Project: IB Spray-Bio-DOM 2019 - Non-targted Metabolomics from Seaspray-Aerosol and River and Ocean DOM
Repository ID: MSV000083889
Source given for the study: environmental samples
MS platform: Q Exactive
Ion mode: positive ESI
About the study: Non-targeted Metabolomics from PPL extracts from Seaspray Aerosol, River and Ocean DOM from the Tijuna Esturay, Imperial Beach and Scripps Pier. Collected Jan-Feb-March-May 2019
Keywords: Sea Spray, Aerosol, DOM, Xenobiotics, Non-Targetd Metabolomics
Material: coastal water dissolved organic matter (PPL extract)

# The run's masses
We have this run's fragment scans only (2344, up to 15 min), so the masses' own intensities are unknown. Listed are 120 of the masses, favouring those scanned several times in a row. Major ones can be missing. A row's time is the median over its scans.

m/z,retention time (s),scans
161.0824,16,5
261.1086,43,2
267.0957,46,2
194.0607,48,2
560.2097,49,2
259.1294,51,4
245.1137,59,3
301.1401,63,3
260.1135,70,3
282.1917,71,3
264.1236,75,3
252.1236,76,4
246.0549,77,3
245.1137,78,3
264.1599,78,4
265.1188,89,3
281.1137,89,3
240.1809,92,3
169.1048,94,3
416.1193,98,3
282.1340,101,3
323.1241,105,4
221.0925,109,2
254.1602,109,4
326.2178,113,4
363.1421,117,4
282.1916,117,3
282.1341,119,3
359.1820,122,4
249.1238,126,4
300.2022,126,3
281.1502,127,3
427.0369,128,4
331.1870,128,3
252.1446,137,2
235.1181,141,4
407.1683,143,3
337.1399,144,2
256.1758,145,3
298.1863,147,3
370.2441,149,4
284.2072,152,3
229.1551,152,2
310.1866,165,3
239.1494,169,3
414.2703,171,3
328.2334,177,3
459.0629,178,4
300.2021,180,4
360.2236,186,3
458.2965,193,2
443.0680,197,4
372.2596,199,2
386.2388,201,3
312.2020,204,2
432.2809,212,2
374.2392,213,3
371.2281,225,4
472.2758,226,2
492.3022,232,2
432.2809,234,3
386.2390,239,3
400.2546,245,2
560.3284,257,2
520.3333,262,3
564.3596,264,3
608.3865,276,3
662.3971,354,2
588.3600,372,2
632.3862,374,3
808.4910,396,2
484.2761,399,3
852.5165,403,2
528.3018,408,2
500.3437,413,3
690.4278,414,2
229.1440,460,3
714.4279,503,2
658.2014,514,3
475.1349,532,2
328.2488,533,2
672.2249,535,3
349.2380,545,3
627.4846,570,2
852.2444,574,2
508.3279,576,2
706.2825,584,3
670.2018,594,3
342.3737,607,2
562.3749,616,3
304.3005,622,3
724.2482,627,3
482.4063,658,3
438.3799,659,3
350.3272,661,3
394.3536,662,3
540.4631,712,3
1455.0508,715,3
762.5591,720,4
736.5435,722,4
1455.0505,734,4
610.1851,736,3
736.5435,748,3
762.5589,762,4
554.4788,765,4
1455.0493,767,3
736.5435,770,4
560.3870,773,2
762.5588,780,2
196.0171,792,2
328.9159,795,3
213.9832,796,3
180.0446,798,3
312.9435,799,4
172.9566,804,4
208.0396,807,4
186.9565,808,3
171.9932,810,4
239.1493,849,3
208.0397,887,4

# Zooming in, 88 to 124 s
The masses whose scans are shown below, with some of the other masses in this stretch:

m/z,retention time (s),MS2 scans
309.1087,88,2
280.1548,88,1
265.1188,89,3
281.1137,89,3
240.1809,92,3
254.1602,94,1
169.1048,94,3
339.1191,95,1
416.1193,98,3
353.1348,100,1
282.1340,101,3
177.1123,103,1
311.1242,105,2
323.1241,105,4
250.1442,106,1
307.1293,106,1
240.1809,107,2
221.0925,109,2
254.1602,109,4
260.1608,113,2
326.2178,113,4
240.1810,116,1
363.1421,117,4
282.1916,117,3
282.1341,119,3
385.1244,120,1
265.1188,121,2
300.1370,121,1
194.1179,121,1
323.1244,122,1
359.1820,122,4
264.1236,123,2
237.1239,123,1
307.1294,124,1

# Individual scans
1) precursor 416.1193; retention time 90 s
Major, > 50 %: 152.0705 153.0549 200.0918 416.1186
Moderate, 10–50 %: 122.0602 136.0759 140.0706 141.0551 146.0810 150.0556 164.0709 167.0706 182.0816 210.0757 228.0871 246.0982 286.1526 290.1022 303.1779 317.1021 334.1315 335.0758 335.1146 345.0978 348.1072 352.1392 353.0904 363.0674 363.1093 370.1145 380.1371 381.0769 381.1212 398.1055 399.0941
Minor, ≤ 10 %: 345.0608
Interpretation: Formula only (level 4): ion C17H22NO11+; adduct uncertain.
Annotated peaks: 416.1186 precursor; 399.0941 C17H19O11+ loss of NH3; 370.1145 C16H20NO9+ loss of CH2O2; 345.0608 C17H13O8+; 335.0758 C16H15O8+; 290.1022 C15H16NO5+; 246.0982 C10H16NO6+; 228.0871 C10H14NO5+; 210.0757 C10H12NO4+; 200.0918 C9H14NO4+; 182.0816 C9H12NO3+; 167.0706 C9H11O3+; 164.0709 C9H10NO2+; 153.0549 C8H9O3+; 152.0705 C8H10NO2+; 150.0556 C8H8NO2+; 146.0810 C6H12NO3+; 141.0551 C7H9O3+; 140.0706 C7H10NO2+; 136.0759 C8H10NO+; 122.0602 C7H8NO+

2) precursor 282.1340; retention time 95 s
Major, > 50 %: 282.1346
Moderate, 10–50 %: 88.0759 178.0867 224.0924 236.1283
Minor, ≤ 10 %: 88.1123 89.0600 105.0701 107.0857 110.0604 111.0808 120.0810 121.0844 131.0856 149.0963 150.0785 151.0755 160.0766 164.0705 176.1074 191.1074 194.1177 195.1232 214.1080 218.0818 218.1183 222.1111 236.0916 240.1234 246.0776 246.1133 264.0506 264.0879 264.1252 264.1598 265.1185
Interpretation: C14H20NO5+; most likely C14H19NO5 as [M+H]+. No structure assigned.
Annotated peaks: 282.1346 precursor; 246.1133 C14H16NO3+ loss of 2 H2O; 240.1234 C12H18NO4+ loss of C2H2O; 236.1283 C13H18NO3+ loss of CH2O2; 236.0916 C12H14NO4+ loss of C2H6O; 224.0924 C11H14NO4+ loss of C3H6O; 218.1183 C13H16NO2+ loss of CH2O2 + H2O; 218.0818 C12H12NO3+; 214.1080 C10H16NO4+ loss of C4H4O; 194.1177 C11H16NO2+ loss of C3H4O3; 191.1074 C12H15O2+ loss of C2H5NO3; 178.0867 C10H12NO2+; 176.1074 C11H14NO+; 164.0705 C9H10NO2+; 160.0766 C10H10NO+; 151.0755 C9H11O2+; 149.0963 C10H13O+; 131.0856 C10H11+; 120.0810 C8H10N+; 111.0808 C7H11O+; 110.0604 C6H8NO+; 107.0857 C8H11+; 105.0701 C8H9+; 89.0600 C4H9O2+; 88.1123 C5H14N+; 88.0759 C4H10NO+

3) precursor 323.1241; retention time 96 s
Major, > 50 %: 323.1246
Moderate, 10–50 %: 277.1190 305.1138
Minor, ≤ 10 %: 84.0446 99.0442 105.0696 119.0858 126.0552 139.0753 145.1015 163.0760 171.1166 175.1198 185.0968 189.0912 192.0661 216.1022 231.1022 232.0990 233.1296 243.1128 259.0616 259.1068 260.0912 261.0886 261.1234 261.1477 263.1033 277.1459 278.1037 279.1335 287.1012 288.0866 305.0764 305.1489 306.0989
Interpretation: The ion is C15H19N2O6+.
Annotated peaks: 323.1246 precursor; 305.1138 C15H17N2O5+ loss of H2O; 288.0866 C15H14NO5+ loss of H2O + NH3; 278.1037 C14H16NO5+ loss of CH3NO; 277.1190 C14H17N2O4+ loss of CH2O2; 263.1033 C13H15N2O4+ loss of C2H4O2; 261.1234 C14H17N2O3+ loss of CH2O3; 259.0616 C14H11O5+; 243.1128 C14H15N2O2+ loss of CH4O4; 233.1296 C13H17N2O2+ loss of C2H2O4; 231.1022 C14H15O3+ loss of CH4N2O3; 216.1022 C13H14NO2+; 192.0661 C10H10NO3+; 189.0912 C12H13O2+; 185.0968 C13H13O+; 171.1166 C13H15+; 163.0760 C10H11O2+; 145.1015 C11H13+; 139.0753 C8H11O2+; 126.0552 C6H8NO2+; 119.0858 C9H11+; 105.0696 C8H9+; 99.0442 C5H7O2+; 84.0446 C4H6NO+

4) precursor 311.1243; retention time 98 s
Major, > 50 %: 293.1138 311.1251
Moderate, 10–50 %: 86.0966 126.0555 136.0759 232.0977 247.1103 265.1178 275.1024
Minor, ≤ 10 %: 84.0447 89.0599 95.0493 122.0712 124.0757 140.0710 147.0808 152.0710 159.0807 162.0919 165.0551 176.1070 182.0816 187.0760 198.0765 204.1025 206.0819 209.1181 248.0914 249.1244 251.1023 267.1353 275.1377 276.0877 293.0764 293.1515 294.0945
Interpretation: C14H19N2O6+; most likely C14H18N2O6 as [M+H]+. No structure assigned.
Annotated peaks: 311.1251 precursor; 293.1138 C14H17N2O5+ loss of H2O; 276.0877 C14H14NO5+ loss of H2O + NH3; 275.1024 C14H15N2O4+ loss of 2 H2O; 267.1353 C13H19N2O4+ loss of CO2; 251.1023 C12H15N2O4+ loss of C2H4O2; 249.1244 C13H17N2O3+ loss of CH2O3; 248.0914 C13H14NO4+ loss of CH5NO2; 232.0977 C13H14NO3+ loss of CH5NO3; 209.1181 C12H17O3+; 206.0819 C11H12NO3+; 204.1025 C12H14NO2+; 198.0765 C9H12NO4+; 187.0760 C12H11O2+; 182.0816 C9H12NO3+; 176.1070 C11H14NO+; 165.0551 C9H9O3+; 162.0919 C10H12NO+; 159.0807 C11H11O+; 152.0710 C8H10NO2+; 147.0808 C10H11O+; 140.0710 C7H10NO2+; 136.0759 C8H10NO+; 126.0555 C6H8NO2+; 124.0757 C7H10NO+; 95.0493 C6H7O+; 89.0599 C4H9O2+; 86.0966 C5H12N+; 84.0447 C4H6NO+

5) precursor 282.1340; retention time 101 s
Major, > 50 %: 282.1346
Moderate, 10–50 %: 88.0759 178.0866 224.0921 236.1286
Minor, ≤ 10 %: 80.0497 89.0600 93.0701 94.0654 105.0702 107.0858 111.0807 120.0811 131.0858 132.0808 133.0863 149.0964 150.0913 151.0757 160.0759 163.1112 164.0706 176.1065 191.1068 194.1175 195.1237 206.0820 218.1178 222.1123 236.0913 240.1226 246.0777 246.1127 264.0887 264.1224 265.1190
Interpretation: C14H20NO5+; most likely C14H19NO5 as [M+H]+. No structure assigned. Likely class: Carboxylic acids and derivatives.
Annotated peaks: 282.1346 precursor; 246.1127 C14H16NO3+ loss of 2 H2O; 240.1226 C12H18NO4+ loss of C2H2O; 236.1286 C13H18NO3+ loss of CH2O2; 236.0913 C12H14NO4+ loss of C2H6O; 224.0921 C11H14NO4+ loss of C3H6O; 222.1123 C12H16NO3+ loss of C2H4O2; 218.1178 C13H16NO2+ loss of CH2O2 + H2O; 206.0820 C11H12NO3+ loss of C3H8O2; 194.1175 C11H16NO2+ loss of C3H4O3; 191.1068 C12H15O2+ loss of C2H5NO3; 178.0866 C10H12NO2+; 176.1065 C11H14NO+; 164.0706 C9H10NO2+; 163.1112 C11H15O+; 160.0759 C10H10NO+; 151.0757 C9H11O2+; 150.0913 C9H12NO+; 149.0964 C10H13O+; 132.0808 C9H10N+; 131.0858 C10H11+; 120.0811 C8H10N+; 111.0807 C7H11O+; 107.0858 C8H11+; 105.0702 C8H9+; 94.0654 C6H8N+; 93.0701 C7H9+; 89.0600 C4H9O2+; 88.0759 C4H10NO+; 80.0497 C5H6N+
Chance of each structure for C14H19NO5 [M+H]+: CC(=O)C=CC=C(C)C1CNC(C(=O)O)C1CC(=O)O (in silico) (0.22); something else (0.78)

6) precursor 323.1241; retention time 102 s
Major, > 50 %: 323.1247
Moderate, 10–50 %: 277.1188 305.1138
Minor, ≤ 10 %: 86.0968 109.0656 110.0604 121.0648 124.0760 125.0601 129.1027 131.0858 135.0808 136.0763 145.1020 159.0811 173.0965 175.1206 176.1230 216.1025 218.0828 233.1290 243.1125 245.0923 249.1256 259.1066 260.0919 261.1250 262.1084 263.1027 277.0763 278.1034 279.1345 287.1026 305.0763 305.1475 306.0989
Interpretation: The ion is C15H19N2O6+.
Annotated peaks: 323.1247 precursor; 305.1138 C15H17N2O5+ loss of H2O; 287.1026 C15H15N2O4+ loss of 2 H2O; 279.1345 C14H19N2O4+ loss of CO2; 278.1034 C14H16NO5+ loss of CH3NO; 277.1188 C14H17N2O4+ loss of CH2O2; 263.1027 C13H15N2O4+ loss of C2H4O2; 262.1084 C14H16NO4+ loss of CH3NO2; 260.0919 C14H14NO4+ loss of CH5NO2; 245.0923 C13H13N2O3+ loss of C2H6O3; 243.1125 C14H15N2O2+ loss of CH4O4; 233.1290 C13H17N2O2+ loss of C2H2O4; 216.1025 C13H14NO2+; 173.0965 C12H13O+; 159.0811 C11H11O+; 145.1020 C11H13+; 136.0763 C8H10NO+; 135.0808 C9H11O+; 131.0858 C10H11+; 129.1027 C6H13N2O+; 125.0601 C7H9O2+; 124.0760 C7H10NO+; 121.0648 C8H9O+; 110.0604 C6H8NO+; 109.0656 C7H9O+; 86.0968 C5H12N+

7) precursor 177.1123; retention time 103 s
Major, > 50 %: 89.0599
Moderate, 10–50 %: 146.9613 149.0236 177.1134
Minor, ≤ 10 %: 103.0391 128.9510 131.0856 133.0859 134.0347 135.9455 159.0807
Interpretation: The ion is C8H17O4+.
Annotated peaks: 177.1134 precursor; 103.0391 C4H7O3+ loss of C4H10O; 89.0599 C4H9O2+ loss of C4H8O2

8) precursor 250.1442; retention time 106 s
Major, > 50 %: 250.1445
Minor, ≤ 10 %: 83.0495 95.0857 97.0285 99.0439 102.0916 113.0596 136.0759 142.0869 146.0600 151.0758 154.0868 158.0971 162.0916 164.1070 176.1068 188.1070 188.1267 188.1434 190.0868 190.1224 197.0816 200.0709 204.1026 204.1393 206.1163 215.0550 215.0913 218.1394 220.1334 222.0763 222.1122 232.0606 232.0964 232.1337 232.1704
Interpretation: The ion is C14H20NO3+.
Annotated peaks: 250.1445 precursor; 232.1337 C14H18NO2+ loss of H2O; 222.1122 C12H16NO3+ loss of C2H4; 220.1334 C13H18NO2+ loss of CH2O; 204.1393 C13H18NO+ loss of CH2O2; 204.1026 C12H14NO2+ loss of C2H6O; 190.1224 C12H16NO+ loss of C2H4O2; 190.0868 C11H12NO2+ loss of C3H8O; 188.1434 C13H18N+ loss of CH2O3; 188.1070 C12H14NO+ loss of C2H6O2; 176.1068 C11H14NO+ loss of C3H6O2; 164.1070 C10H14NO+ loss of C4H6O2; 162.0916 C10H12NO+ loss of C4H8O2; 158.0971 C11H12N+ loss of C3H8O3; 154.0868 C8H12NO2+ loss of C6H8O; 151.0758 C9H11O2+ loss of C5H9NO; 146.0600 C9H8NO+; 142.0869 C7H12NO2+; 136.0759 C8H10NO+; 113.0596 C6H9O2+; 102.0916 C5H12NO+; 99.0439 C5H7O2+; 97.0285 C5H5O2+; 95.0857 C7H11+; 83.0495 C5H7O+

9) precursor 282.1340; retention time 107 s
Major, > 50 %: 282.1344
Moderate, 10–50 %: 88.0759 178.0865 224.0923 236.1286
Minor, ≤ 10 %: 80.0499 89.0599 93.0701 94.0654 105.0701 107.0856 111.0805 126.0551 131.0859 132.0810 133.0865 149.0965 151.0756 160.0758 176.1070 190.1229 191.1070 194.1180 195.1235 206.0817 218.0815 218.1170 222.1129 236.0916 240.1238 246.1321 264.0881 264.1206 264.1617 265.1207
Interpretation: C14H20NO5+; most likely C14H19NO5 as [M+H]+. No structure assigned. Likely class: Carboxylic acids and derivatives.
Annotated peaks: 282.1344 precursor; 240.1238 C12H18NO4+ loss of C2H2O; 236.1286 C13H18NO3+ loss of CH2O2; 236.0916 C12H14NO4+ loss of C2H6O; 224.0923 C11H14NO4+ loss of C3H6O; 222.1129 C12H16NO3+ loss of C2H4O2; 218.1170 C13H16NO2+ loss of CH2O2 + H2O; 218.0815 C12H12NO3+; 206.0817 C11H12NO3+ loss of C3H8O2; 194.1180 C11H16NO2+ loss of C3H4O3; 191.1070 C12H15O2+ loss of C2H5NO3; 190.1229 C12H16NO+ loss of C2H4O4; 178.0865 C10H12NO2+; 176.1070 C11H14NO+; 160.0758 C10H10NO+; 151.0756 C9H11O2+; 149.0965 C10H13O+; 132.0810 C9H10N+; 131.0859 C10H11+; 126.0551 C6H8NO2+; 111.0805 C7H11O+; 107.0856 C8H11+; 105.0701 C8H9+; 94.0654 C6H8N+; 93.0701 C7H9+; 89.0599 C4H9O2+; 88.0759 C4H10NO+; 80.0499 C5H6N+
Chance of each structure for C14H19NO5 [M+H]+: CC(=O)C=CC=C(C)C1CNC(C(=O)O)C1CC(=O)O (in silico) (0.22); something else (0.78)

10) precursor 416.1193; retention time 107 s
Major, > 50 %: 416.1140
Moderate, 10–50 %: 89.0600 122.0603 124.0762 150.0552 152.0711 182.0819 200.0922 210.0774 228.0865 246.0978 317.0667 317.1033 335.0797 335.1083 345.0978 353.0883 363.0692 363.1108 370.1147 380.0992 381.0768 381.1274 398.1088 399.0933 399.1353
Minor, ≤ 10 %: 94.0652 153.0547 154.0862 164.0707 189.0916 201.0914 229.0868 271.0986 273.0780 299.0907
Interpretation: Neutral losses: NH3 to 399.0933, H2O to 398.1088, 2 H2O to 380.0992, CH2O2 to 370.1147. Low-mass fragments fit 154.0862 C8H12NO2+, 153.0547 C8H9O3+, 152.0711 C8H10NO2+, 124.0762 C7H10NO+, 122.0603 C7H8NO+, 94.0652 C6H8N+, 89.0600 C4H9O2+. Possible markers: 89.0600 (polyethylene glycol unit).

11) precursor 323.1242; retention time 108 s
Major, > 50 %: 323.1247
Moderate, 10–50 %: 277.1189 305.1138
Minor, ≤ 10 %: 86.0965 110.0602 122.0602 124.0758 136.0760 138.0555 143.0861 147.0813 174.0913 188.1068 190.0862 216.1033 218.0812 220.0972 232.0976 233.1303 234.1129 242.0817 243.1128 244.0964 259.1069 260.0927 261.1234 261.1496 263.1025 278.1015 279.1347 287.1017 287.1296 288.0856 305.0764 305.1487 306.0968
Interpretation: The ion is C15H19N2O6+.
Annotated peaks: 323.1247 precursor; 306.0968 C15H16NO6+ loss of NH3; 305.1138 C15H17N2O5+ loss of H2O; 279.1347 C14H19N2O4+ loss of CO2; 277.1189 C14H17N2O4+ loss of CH2O2; 263.1025 C13H15N2O4+ loss of C2H4O2; 261.1234 C14H17N2O3+ loss of CH2O3; 260.0927 C14H14NO4+ loss of CH5NO2; 244.0964 C14H14NO3+ loss of CH5NO3; 243.1128 C14H15N2O2+ loss of CH4O4; 242.0817 C14H12NO3+; 234.1129 C13H16NO3+ loss of C2H3NO3; 232.0976 C13H14NO3+ loss of C2H5NO3; 220.0972 C12H14NO3+; 218.0812 C12H12NO3+; 216.1033 C13H14NO2+; 190.0862 C11H12NO2+; 188.1068 C12H14NO+; 174.0913 C11H12NO+; 147.0813 C10H11O+; 143.0861 C11H11+; 138.0555 C7H8NO2+; 136.0760 C8H10NO+; 124.0758 C7H10NO+; 122.0602 C7H8NO+; 110.0602 C6H8NO+; 86.0965 C5H12N+

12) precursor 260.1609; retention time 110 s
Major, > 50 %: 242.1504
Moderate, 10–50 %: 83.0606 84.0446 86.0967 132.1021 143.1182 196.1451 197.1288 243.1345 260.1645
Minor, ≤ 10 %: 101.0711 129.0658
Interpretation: C11H22N3O4+; most likely C11H21N3O4 as [M+H]+. No structure assigned. Likely class: Carboxylic acids and derivatives.
Annotated peaks: 243.1345 C11H19N2O4+ loss of NH3; 242.1504 C11H20N3O3+ loss of H2O; 197.1288 C10H17N2O2+ loss of CH5NO2; 196.1451 C10H18N3O+ loss of CH2O2 + H2O; 143.1182 C7H15N2O+; 132.1021 C6H14NO2+; 129.0658 C5H9N2O2+; 101.0711 C4H9N2O+; 86.0967 C5H12N+; 84.0446 C4H6NO+; 83.0606 C4H7N2+
Chance of each structure for C11H21N3O4 [M+H]+: Gln-Ile, CCC(C)C(NC(=O)C(N)CCC(N)=O)C(=O)O (0.10); Gln-Leu, CC(C)CC(NC(=O)C(N)CCC(N)=O)C(=O)O (0.06); something else (0.84)

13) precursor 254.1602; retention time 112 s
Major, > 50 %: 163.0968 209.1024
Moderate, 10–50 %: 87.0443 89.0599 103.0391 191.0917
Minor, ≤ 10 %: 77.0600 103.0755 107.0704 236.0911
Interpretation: C10H24NO6+; most likely C10H20O6 as [M+NH4]+. No structure assigned.
Annotated peaks: 209.1024 C8H17O6+ loss of C2H7N; 191.0917 C8H15O5+; 163.0968 C7H15O4+ loss of C3H9NO2; 107.0704 C4H11O3+; 103.0755 C5H11O2+; 103.0391 C4H7O3+; 89.0599 C4H9O2+; 87.0443 C4H7O2+; 77.0600 C3H9O2+
Chance of each structure for C10H20O6 [M+NH4]+: ethyl 2-[2-[2-(2-hydroxyethoxy)ethoxy]ethoxy]acetate, CCOC(=O)COCCOCCOCCO (0.23); something else (0.77)

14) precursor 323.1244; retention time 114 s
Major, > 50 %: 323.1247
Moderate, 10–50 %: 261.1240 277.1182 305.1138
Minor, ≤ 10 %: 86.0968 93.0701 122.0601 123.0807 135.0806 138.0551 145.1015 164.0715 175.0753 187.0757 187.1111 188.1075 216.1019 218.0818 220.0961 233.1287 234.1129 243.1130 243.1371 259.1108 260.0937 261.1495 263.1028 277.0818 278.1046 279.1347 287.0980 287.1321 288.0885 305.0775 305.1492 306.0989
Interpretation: The ion is C15H19N2O6+.
Annotated peaks: 323.1247 precursor; 305.1138 C15H17N2O5+ loss of H2O; 279.1347 C14H19N2O4+ loss of CO2; 277.1182 C14H17N2O4+ loss of CH2O2; 277.0818 C13H13N2O5+ loss of C2H6O; 263.1028 C13H15N2O4+ loss of C2H4O2; 261.1240 C14H17N2O3+ loss of CH2O3; 243.1130 C14H15N2O2+ loss of CH4O4; 234.1129 C13H16NO3+ loss of C2H3NO3; 233.1287 C13H17N2O2+ loss of C2H2O4; 218.0818 C12H12NO3+; 216.1019 C13H14NO2+; 188.1075 C12H14NO+; 187.0757 C12H11O2+; 175.0753 C11H11O2+; 164.0715 C9H10NO2+; 145.1015 C11H13+; 138.0551 C7H8NO2+; 135.0806 C9H11O+; 123.0807 C8H11O+; 122.0601 C7H8NO+; 93.0701 C7H9+; 86.0968 C5H12N+

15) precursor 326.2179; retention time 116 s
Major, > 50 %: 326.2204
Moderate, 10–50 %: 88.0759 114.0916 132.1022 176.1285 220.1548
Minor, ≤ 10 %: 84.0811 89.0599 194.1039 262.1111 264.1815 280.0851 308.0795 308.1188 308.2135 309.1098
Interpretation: Formula candidates: C14H32NO7+ 0.64. If C14H32NO7+: peaks explained: 264.1815 C12H26NO5+, 220.1548 C10H22NO4+, 176.1285 C8H18NO3+, 89.0599 C4H9O2+.

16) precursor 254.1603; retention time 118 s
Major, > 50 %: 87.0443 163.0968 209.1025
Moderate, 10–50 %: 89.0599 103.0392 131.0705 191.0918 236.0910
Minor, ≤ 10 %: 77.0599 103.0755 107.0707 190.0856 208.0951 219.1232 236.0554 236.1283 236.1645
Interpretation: C10H24NO6+; most likely C10H20O6 as [M+NH4]+. No structure assigned.
Annotated peaks: 219.1232 C10H19O5+ loss of H2O + NH3; 209.1025 C8H17O6+ loss of C2H7N; 191.0918 C8H15O5+; 163.0968 C7H15O4+ loss of C3H9NO2; 131.0705 C6H11O3+; 107.0707 C4H11O3+; 103.0755 C5H11O2+; 103.0392 C4H7O3+; 89.0599 C4H9O2+; 87.0443 C4H7O2+; 77.0599 C3H9O2+

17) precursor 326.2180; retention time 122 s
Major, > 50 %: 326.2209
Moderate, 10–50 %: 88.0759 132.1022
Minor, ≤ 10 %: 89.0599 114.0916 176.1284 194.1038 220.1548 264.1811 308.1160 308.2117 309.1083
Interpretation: Formula candidates: C14H32NO7+ 0.58. If C14H32NO7+: assigned product ions: 264.1811 C12H26NO5+, 220.1548 C10H22NO4+, 176.1284 C8H18NO3+, 89.0599 C4H9O2+.

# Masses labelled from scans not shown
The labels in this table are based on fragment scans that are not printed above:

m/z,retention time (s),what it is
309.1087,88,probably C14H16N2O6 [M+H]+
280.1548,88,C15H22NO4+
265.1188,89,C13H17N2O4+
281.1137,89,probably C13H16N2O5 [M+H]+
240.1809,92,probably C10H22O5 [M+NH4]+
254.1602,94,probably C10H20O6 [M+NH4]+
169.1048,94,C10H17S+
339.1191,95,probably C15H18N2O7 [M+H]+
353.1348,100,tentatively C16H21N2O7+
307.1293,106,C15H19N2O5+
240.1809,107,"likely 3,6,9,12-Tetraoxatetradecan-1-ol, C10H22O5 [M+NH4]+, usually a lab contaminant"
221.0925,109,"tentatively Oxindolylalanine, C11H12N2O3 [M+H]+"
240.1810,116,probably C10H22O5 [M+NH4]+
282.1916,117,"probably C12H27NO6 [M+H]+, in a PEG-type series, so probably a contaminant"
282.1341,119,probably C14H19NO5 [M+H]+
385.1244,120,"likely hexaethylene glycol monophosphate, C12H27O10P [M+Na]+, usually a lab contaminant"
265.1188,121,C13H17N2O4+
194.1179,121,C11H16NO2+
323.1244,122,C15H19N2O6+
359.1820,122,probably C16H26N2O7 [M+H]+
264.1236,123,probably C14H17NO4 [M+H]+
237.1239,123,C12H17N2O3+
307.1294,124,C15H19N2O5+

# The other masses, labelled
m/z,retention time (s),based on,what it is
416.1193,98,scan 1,C17H22NO11+
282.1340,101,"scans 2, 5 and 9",probably C14H19NO5 [M+H]+
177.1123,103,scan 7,C8H17O4+
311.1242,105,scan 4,probably C14H18N2O6 [M+H]+
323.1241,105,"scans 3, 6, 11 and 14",C15H19N2O6+
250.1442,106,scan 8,C14H20NO3+
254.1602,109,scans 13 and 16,probably C10H20O6 [M+NH4]+
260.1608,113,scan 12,probably C11H21N3O4 [M+H]+
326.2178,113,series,"likely an ethoxylated polymer, one of a series 44.026 Da apart in neutral mass"
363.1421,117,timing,"probably [M+H]+ of the molecule that gives 385.1244 (likely hexaethylene glycol monophosphate), usually a lab contaminant"
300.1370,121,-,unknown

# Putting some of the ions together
- At 120 s, 2 masses probably come from one molecule, likely hexaethylene glycol monophosphate (C12H27O10P), usually a lab contaminant: 385.1244 [M+Na]+ and 363.1421 [M+H]+.